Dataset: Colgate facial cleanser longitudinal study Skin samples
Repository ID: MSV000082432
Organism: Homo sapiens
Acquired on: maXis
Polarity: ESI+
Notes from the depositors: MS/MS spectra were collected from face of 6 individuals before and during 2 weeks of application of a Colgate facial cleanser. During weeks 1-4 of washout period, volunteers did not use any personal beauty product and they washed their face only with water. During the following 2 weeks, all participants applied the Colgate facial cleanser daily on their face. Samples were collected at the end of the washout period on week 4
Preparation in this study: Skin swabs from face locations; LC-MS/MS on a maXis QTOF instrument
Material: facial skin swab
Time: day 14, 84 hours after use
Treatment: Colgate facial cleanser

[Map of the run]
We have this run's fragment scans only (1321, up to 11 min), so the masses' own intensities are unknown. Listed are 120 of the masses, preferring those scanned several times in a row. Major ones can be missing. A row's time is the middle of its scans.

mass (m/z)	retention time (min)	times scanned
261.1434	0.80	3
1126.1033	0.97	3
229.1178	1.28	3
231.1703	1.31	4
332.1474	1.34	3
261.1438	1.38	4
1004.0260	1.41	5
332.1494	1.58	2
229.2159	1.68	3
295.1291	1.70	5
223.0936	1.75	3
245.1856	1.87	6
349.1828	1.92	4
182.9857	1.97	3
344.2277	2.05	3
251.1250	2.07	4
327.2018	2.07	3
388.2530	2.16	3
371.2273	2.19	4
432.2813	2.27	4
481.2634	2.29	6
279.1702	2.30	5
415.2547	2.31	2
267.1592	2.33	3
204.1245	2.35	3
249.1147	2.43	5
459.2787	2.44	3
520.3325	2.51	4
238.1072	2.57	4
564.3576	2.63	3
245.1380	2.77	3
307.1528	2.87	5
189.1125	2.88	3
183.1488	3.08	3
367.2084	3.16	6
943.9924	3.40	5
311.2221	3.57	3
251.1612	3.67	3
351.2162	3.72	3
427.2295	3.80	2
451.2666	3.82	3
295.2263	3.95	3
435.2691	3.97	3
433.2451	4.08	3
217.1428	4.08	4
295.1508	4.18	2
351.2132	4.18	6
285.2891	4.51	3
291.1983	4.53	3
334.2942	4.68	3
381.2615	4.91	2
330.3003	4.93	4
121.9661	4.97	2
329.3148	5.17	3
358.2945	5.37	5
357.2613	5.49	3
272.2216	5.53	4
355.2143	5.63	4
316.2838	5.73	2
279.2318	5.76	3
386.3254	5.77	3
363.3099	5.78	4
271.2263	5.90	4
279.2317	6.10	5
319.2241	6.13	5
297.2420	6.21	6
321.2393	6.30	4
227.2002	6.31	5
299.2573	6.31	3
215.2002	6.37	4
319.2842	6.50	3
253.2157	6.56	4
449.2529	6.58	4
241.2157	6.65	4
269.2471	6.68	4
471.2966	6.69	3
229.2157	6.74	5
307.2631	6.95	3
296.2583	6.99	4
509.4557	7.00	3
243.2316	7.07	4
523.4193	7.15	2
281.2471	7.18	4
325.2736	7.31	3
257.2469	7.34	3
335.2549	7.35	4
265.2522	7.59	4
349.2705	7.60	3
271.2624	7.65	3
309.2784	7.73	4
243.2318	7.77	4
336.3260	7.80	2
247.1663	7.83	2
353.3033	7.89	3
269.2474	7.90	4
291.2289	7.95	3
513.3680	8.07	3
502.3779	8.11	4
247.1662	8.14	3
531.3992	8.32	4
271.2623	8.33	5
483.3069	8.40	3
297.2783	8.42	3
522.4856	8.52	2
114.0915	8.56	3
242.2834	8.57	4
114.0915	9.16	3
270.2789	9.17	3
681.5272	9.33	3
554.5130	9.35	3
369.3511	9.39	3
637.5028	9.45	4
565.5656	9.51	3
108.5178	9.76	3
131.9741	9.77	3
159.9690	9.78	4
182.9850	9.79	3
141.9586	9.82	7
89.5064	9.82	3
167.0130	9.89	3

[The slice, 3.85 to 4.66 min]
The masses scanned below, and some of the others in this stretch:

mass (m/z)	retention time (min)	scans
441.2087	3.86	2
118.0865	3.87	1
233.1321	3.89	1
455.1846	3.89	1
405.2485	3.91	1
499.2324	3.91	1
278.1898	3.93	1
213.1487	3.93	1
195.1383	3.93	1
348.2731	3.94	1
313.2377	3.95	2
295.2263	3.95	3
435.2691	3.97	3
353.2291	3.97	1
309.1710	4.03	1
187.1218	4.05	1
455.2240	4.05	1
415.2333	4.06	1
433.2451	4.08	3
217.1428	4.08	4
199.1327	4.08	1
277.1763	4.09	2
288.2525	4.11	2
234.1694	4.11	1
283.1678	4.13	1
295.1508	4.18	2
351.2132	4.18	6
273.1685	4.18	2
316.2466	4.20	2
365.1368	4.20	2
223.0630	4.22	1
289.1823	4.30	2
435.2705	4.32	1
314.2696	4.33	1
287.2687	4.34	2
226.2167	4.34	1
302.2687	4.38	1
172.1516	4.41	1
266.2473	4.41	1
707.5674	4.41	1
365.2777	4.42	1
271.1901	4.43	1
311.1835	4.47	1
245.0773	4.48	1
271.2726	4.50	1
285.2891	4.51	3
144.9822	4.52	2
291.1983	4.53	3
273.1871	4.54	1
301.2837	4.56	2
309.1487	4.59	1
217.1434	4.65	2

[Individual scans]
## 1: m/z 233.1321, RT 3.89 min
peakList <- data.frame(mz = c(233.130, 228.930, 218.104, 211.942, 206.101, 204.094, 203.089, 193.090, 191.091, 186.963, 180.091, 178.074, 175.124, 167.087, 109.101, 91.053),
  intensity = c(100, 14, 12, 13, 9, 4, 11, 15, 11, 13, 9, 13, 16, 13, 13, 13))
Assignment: Ion formula C18H17+; adduct and structure open. A better scan would help confirm this.

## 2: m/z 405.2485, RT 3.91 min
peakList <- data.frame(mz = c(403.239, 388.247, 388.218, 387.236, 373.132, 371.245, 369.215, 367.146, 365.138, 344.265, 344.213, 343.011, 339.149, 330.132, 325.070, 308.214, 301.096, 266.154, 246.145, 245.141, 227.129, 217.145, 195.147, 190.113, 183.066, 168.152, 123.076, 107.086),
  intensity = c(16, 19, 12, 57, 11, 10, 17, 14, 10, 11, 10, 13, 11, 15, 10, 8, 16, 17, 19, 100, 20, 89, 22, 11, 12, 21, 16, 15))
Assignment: Mass differences fit H2O to 387.236. Tentative formulas, best first: C21H33N4O4+ 0.63. If right, neutral C21H32N4O4, [M+H]+. Assuming C21H33N4O4+: assigned product ions: 387.236 C21H31N4O3+, 266.154 C18H20NO+, 227.129 C13H15N4+, 217.145 C12H17N4+, 195.147 C11H19N2O+, 123.076 C3H11N2O3+, 107.086 C8H11+. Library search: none.

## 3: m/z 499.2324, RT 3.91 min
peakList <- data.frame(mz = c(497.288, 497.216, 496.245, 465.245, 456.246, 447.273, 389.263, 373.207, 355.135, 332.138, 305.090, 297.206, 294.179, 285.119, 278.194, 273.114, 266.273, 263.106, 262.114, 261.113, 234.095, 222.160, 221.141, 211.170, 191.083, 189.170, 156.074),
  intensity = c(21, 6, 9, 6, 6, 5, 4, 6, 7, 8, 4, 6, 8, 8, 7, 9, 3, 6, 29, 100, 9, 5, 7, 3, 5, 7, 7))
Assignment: Tentative composition C26H36NaO8+. A better scan would help confirm this.
Assigned peaks: m/z 297.206 C17H29O4+ | m/z 261.113 C15H17O4+

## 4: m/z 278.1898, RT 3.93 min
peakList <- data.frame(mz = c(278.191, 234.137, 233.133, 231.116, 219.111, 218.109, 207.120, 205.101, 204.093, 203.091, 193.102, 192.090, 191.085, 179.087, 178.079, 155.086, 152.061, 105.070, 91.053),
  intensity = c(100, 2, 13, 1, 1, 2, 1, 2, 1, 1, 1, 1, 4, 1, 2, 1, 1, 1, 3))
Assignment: Ion formula C20H24N+; adduct and structure open.
Assigned peaks: m/z 278.191 precursor | m/z 233.133 C18H17+ (loss of C2H7N) | m/z 205.101 C16H13+ (loss of C4H11N) | m/z 193.102 C15H13+ (loss of C5H11N) | m/z 191.085 C15H11+ (loss of C5H13N) | m/z 155.086 C12H11+ | m/z 105.070 C8H9+ | m/z 91.053 C7H7+

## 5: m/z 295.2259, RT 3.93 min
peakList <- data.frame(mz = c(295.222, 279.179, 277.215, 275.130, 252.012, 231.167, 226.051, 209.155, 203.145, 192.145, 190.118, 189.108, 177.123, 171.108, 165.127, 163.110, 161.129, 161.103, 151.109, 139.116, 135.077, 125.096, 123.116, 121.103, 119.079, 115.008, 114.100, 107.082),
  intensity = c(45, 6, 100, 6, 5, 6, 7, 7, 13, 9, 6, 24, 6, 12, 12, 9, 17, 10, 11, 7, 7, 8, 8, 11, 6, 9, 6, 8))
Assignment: Ion formula C18H31O3+; adduct and structure open.
Assigned peaks: m/z 277.215 C18H29O2+ (loss of H2O) | m/z 165.127 C11H17O+ | m/z 163.110 C11H15O+ | m/z 125.096 C8H13O+ | m/z 123.116 C9H15+

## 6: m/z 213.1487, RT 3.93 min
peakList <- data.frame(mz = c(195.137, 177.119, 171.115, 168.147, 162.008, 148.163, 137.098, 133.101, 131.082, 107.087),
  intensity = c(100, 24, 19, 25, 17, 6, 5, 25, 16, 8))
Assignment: Ion C12H21O3+, likely [M+H]+ of C12H20O3; structure open.
Candidates for C12H20O3 [M+H]+, with the chance of each: CC1(C)C2CC(O)C1(C)CC21OCCO1, p=0.27 | CC1(C)C2CCC1(C)C1(OCCO1)C2O, p=0.08 | not listed, p=0.65
Assigned peaks: m/z 195.137 C12H19O2+ (loss of H2O) | m/z 133.101 C10H13+ | m/z 107.087 C8H11+

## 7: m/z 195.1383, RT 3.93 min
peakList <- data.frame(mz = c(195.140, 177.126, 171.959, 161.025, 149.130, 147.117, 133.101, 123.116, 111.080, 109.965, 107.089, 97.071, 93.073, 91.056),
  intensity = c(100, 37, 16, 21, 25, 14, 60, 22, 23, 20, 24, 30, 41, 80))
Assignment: By mass alone: 147.117 C11H15+, 133.101 C10H13+. No formula scored well. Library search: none.

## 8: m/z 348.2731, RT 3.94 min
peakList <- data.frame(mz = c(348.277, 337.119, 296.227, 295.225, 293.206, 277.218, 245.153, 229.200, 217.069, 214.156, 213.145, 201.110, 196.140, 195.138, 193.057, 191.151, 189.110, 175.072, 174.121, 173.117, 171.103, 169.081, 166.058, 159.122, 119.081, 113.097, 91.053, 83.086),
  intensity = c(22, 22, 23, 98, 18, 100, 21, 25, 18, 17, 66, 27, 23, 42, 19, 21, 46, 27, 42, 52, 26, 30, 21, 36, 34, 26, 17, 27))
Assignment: Tentative composition C18H38NO5+. The call may need more than this one scan. Much of the strong signal is not assigned to this ion.

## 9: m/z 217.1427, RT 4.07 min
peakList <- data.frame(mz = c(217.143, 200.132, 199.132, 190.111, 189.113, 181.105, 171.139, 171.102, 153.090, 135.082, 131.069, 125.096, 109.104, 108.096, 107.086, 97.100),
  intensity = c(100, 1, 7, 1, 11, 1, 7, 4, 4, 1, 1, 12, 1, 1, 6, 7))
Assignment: Ion formula C11H21O4+; adduct and structure open.
Assigned peaks: m/z 217.143 precursor | m/z 199.132 C11H19O3+ (loss of H2O) | m/z 189.113 C9H17O4+ (loss of C2H4) | m/z 171.139 C10H19O2+ (loss of CH2O2) | m/z 171.102 C9H15O3+ (loss of C2H6O) | m/z 153.090 C9H13O2+ | m/z 131.069 C6H11O3+ (loss of C5H10O) | m/z 125.096 C8H13O+ (loss of C3H8O3) | m/z 107.086 C8H11+ | m/z 97.100 C7H13+

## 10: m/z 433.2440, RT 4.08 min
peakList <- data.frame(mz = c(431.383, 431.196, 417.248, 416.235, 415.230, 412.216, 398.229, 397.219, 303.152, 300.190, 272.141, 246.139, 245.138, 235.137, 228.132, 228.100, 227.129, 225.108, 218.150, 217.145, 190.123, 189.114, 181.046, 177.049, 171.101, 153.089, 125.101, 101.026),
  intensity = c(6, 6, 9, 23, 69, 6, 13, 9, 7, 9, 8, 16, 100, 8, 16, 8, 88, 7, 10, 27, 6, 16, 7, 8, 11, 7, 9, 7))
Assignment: Tentative composition C21H37O9+.
Assigned peaks: m/z 415.230 C21H35O8+ (loss of H2O) | m/z 397.219 C21H33O7+ (loss of 2 H2O) | m/z 245.138 C12H21O5+ | m/z 227.129 C12H19O4+ | m/z 171.101 C9H15O3+

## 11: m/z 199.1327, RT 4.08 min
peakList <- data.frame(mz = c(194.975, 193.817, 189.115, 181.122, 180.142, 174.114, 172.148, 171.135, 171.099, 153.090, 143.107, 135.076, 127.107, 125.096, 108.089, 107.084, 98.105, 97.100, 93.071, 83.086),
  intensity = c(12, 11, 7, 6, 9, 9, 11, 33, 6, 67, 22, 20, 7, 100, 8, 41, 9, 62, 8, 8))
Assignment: Ion formula C11H19O3+; adduct and structure open. This ion alone may not settle the call.
Assigned peaks: m/z 181.122 C11H17O2+ (loss of H2O) | m/z 153.090 C9H13O2+ (loss of C2H6O) | m/z 143.107 C8H15O2+ (loss of C3H4O) | m/z 125.096 C8H13O+ (loss of C3H6O2) | m/z 107.084 C8H11+ (loss of C3H8O3) | m/z 83.086 C6H11+

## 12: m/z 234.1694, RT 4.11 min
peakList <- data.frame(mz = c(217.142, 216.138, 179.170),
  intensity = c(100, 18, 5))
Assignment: Ion formula C11H24NO4+; adduct and structure open.
Assigned peaks: m/z 217.142 C11H21O4+ (loss of NH3)

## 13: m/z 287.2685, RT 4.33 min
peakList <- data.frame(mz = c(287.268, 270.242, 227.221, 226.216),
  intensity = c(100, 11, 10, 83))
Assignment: Ion C16H35N2O2+, likely [M+H]+ of C16H34N2O2; structure open.
Candidates for C16H34N2O2 [M+H]+, with the chance of each: N-[2-(2-hydroxyethylamino)ethyl]dodecanamide, CCCCCCCCCCCC(=O)NCCNCCO, p=0.47 | N-(2-aminoethyl)-N-(2-hydroxyethyl)dodecanamide, CCCCCCCCCCCC(=O)N(CCN)CCO, p=0.05 | not listed, p=0.48
Assigned peaks: m/z 287.268 precursor | m/z 270.242 C16H32NO2+ (loss of NH3) | m/z 226.216 C14H28NO+ (loss of C2H7NO)

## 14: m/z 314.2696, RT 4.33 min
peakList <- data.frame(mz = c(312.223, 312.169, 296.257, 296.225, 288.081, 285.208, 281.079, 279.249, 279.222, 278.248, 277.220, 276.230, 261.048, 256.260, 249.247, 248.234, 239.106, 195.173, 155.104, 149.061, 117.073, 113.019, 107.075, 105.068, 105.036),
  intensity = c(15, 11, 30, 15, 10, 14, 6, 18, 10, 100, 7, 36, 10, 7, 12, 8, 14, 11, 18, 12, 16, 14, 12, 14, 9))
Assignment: Mass differences fit H2O to 296.257, 2 H2O to 278.248. Tentative formulas, best first: C18H36NO3+ 0.88. If right, neutral C18H35NO3, [M+H]+. Assuming C18H36NO3+: peaks explained: 296.257 C18H34NO2+, 278.248 C18H32NO+, 195.173 C13H23O+. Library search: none.

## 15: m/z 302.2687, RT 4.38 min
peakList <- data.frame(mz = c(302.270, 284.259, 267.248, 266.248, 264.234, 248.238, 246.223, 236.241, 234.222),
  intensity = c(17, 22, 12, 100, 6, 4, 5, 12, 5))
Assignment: Tentatively the lipid SPB 17:1;O3 (C17H35NO3, [M+H]+).
Assigned peaks: m/z 302.270 precursor | m/z 284.259 C17H34NO2+ (loss of H2O) | m/z 266.248 C17H32NO+ (loss of 2 H2O) | m/z 248.238 C17H30N+ (loss of 3 H2O) | m/z 234.222 C16H28N+

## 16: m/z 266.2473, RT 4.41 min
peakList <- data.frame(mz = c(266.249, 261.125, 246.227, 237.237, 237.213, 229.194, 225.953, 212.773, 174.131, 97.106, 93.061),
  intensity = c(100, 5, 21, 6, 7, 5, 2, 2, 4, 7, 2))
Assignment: Tentative composition C17H32NO+.

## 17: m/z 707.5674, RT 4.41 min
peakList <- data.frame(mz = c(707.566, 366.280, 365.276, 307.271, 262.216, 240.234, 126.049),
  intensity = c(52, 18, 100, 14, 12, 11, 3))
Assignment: Ion formula C38H76N4NaO6+; adduct and structure open.
Assigned peaks: m/z 707.566 precursor | m/z 240.234 C15H30NO+

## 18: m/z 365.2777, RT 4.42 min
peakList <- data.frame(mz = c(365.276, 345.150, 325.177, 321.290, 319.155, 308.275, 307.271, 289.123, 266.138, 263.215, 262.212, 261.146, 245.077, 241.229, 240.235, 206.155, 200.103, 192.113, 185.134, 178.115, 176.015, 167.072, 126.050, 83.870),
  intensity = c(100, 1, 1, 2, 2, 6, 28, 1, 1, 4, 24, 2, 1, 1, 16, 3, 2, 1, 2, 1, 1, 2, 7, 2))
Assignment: [M+Na]+ of C19H38N2O3; a weak lead is Lauramidopropyl betaine, CCCCCCCCCCCC(=O)NCCC[N+](C)(C)CC(=O)[O-] or something close to it. A better scan would help confirm this.
Assigned peaks: m/z 365.276 precursor | m/z 307.271 C17H36N2NaO+ (loss of C2H2O2) | m/z 262.212 C15H29NNaO+

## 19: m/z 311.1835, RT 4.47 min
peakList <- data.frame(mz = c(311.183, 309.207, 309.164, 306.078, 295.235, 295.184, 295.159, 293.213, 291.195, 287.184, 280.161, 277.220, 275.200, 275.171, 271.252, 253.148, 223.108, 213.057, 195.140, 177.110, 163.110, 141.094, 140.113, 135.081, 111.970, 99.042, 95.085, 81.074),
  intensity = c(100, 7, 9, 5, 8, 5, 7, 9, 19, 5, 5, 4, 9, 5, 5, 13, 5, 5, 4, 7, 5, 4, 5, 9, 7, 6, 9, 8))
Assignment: Tentative composition C17H27O5+. This ion alone may not settle the call.

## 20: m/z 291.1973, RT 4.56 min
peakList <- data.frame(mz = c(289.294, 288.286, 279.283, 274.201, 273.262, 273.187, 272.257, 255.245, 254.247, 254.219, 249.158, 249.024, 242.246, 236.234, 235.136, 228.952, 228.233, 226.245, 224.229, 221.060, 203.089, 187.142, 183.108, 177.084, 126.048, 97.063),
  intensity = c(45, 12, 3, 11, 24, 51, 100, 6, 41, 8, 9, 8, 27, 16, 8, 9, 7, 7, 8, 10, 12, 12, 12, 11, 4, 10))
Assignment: Tentative composition C15H31O3S+. A better scan would help confirm this.

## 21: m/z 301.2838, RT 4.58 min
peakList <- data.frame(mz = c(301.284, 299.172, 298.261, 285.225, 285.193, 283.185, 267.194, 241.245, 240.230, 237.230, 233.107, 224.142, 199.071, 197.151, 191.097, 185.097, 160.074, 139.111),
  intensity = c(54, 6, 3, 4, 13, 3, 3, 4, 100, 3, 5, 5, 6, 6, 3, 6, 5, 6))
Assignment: Ion C17H37N2O2+, likely [M+H]+ of C17H36N2O2; structure open. A better scan would help confirm this.
Candidates for C17H36N2O2 [M+H]+, with the chance of each: lauramidopropyl dimethylamine oxide, CCCCCCCCCCCC(=O)NCCC[N+](C)(C)[O-], p=0.40 | not listed, p=0.60
Assigned peaks: m/z 301.284 precursor | m/z 240.230 C15H30NO+ (loss of C2H7NO) | m/z 139.111 C9H15O+

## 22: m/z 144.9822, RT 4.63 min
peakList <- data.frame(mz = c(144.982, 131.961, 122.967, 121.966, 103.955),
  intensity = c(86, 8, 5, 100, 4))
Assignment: Reads as inorganic or metal-containing ion.

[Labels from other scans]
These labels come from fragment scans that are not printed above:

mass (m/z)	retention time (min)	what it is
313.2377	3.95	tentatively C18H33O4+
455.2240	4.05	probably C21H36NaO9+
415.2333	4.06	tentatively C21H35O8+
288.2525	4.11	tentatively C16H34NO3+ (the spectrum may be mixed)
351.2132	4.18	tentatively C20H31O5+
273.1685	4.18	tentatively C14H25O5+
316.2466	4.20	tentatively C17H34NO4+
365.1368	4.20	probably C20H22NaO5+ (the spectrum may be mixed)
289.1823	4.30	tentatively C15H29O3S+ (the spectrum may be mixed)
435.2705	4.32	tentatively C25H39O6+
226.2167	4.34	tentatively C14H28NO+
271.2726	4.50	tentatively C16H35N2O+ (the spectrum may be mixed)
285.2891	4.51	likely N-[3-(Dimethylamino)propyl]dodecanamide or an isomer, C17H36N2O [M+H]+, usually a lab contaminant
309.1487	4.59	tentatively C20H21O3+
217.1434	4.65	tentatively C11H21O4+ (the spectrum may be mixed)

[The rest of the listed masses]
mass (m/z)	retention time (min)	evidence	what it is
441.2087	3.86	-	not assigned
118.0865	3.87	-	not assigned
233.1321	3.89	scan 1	probably C18H17+
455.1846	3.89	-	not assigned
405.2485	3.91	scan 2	not assigned
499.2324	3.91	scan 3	tentatively C26H36NaO8+
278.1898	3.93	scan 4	C20H24N+
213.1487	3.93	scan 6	probably C12H20O3 [M+H]+
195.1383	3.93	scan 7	not assigned
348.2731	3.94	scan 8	tentatively C18H38NO5+ (the spectrum may be mixed)
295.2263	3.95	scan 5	C18H31O3+
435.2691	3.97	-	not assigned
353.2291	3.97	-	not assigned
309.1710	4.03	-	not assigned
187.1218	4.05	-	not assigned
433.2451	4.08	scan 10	tentatively C21H37O9+
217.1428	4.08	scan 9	C11H21O4+
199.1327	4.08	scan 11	probably C11H19O3+
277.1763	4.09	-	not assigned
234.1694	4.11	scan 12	C11H24NO4+
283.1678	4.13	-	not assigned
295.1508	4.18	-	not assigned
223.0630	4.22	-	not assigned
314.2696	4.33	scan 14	not assigned
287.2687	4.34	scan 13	probably C16H34N2O2 [M+H]+
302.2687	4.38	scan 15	tentatively SPB 17:1;O3, C17H35NO3 [M+H]+
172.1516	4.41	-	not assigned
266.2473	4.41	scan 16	tentatively C17H32NO+
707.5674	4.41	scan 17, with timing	probably [2M+Na]+ of the molecule that gives 365.2777 (tentatively Lauramidopropyl betaine or an isomer), usually a lab contaminant
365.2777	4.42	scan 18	tentatively Lauramidopropyl betaine or an isomer, C19H38N2O3 [M+Na]+, usually a lab contaminant
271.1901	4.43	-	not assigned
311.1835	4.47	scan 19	tentatively C17H27O5+
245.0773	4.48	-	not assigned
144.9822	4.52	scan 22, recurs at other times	probably an inorganic or metal-containing ion (perhaps background, or a peak's tail)
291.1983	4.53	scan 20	tentatively C15H31O3S+
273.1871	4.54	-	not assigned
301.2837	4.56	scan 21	probably C17H36N2O2 [M+H]+

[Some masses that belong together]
- At 4.42 min, 2 masses probably come from one molecule, tentatively Lauramidopropyl betaine or an isomer (C19H38N2O3), usually a lab contaminant: 365.2777 [M+Na]+ and 707.5674 [2M+Na]+.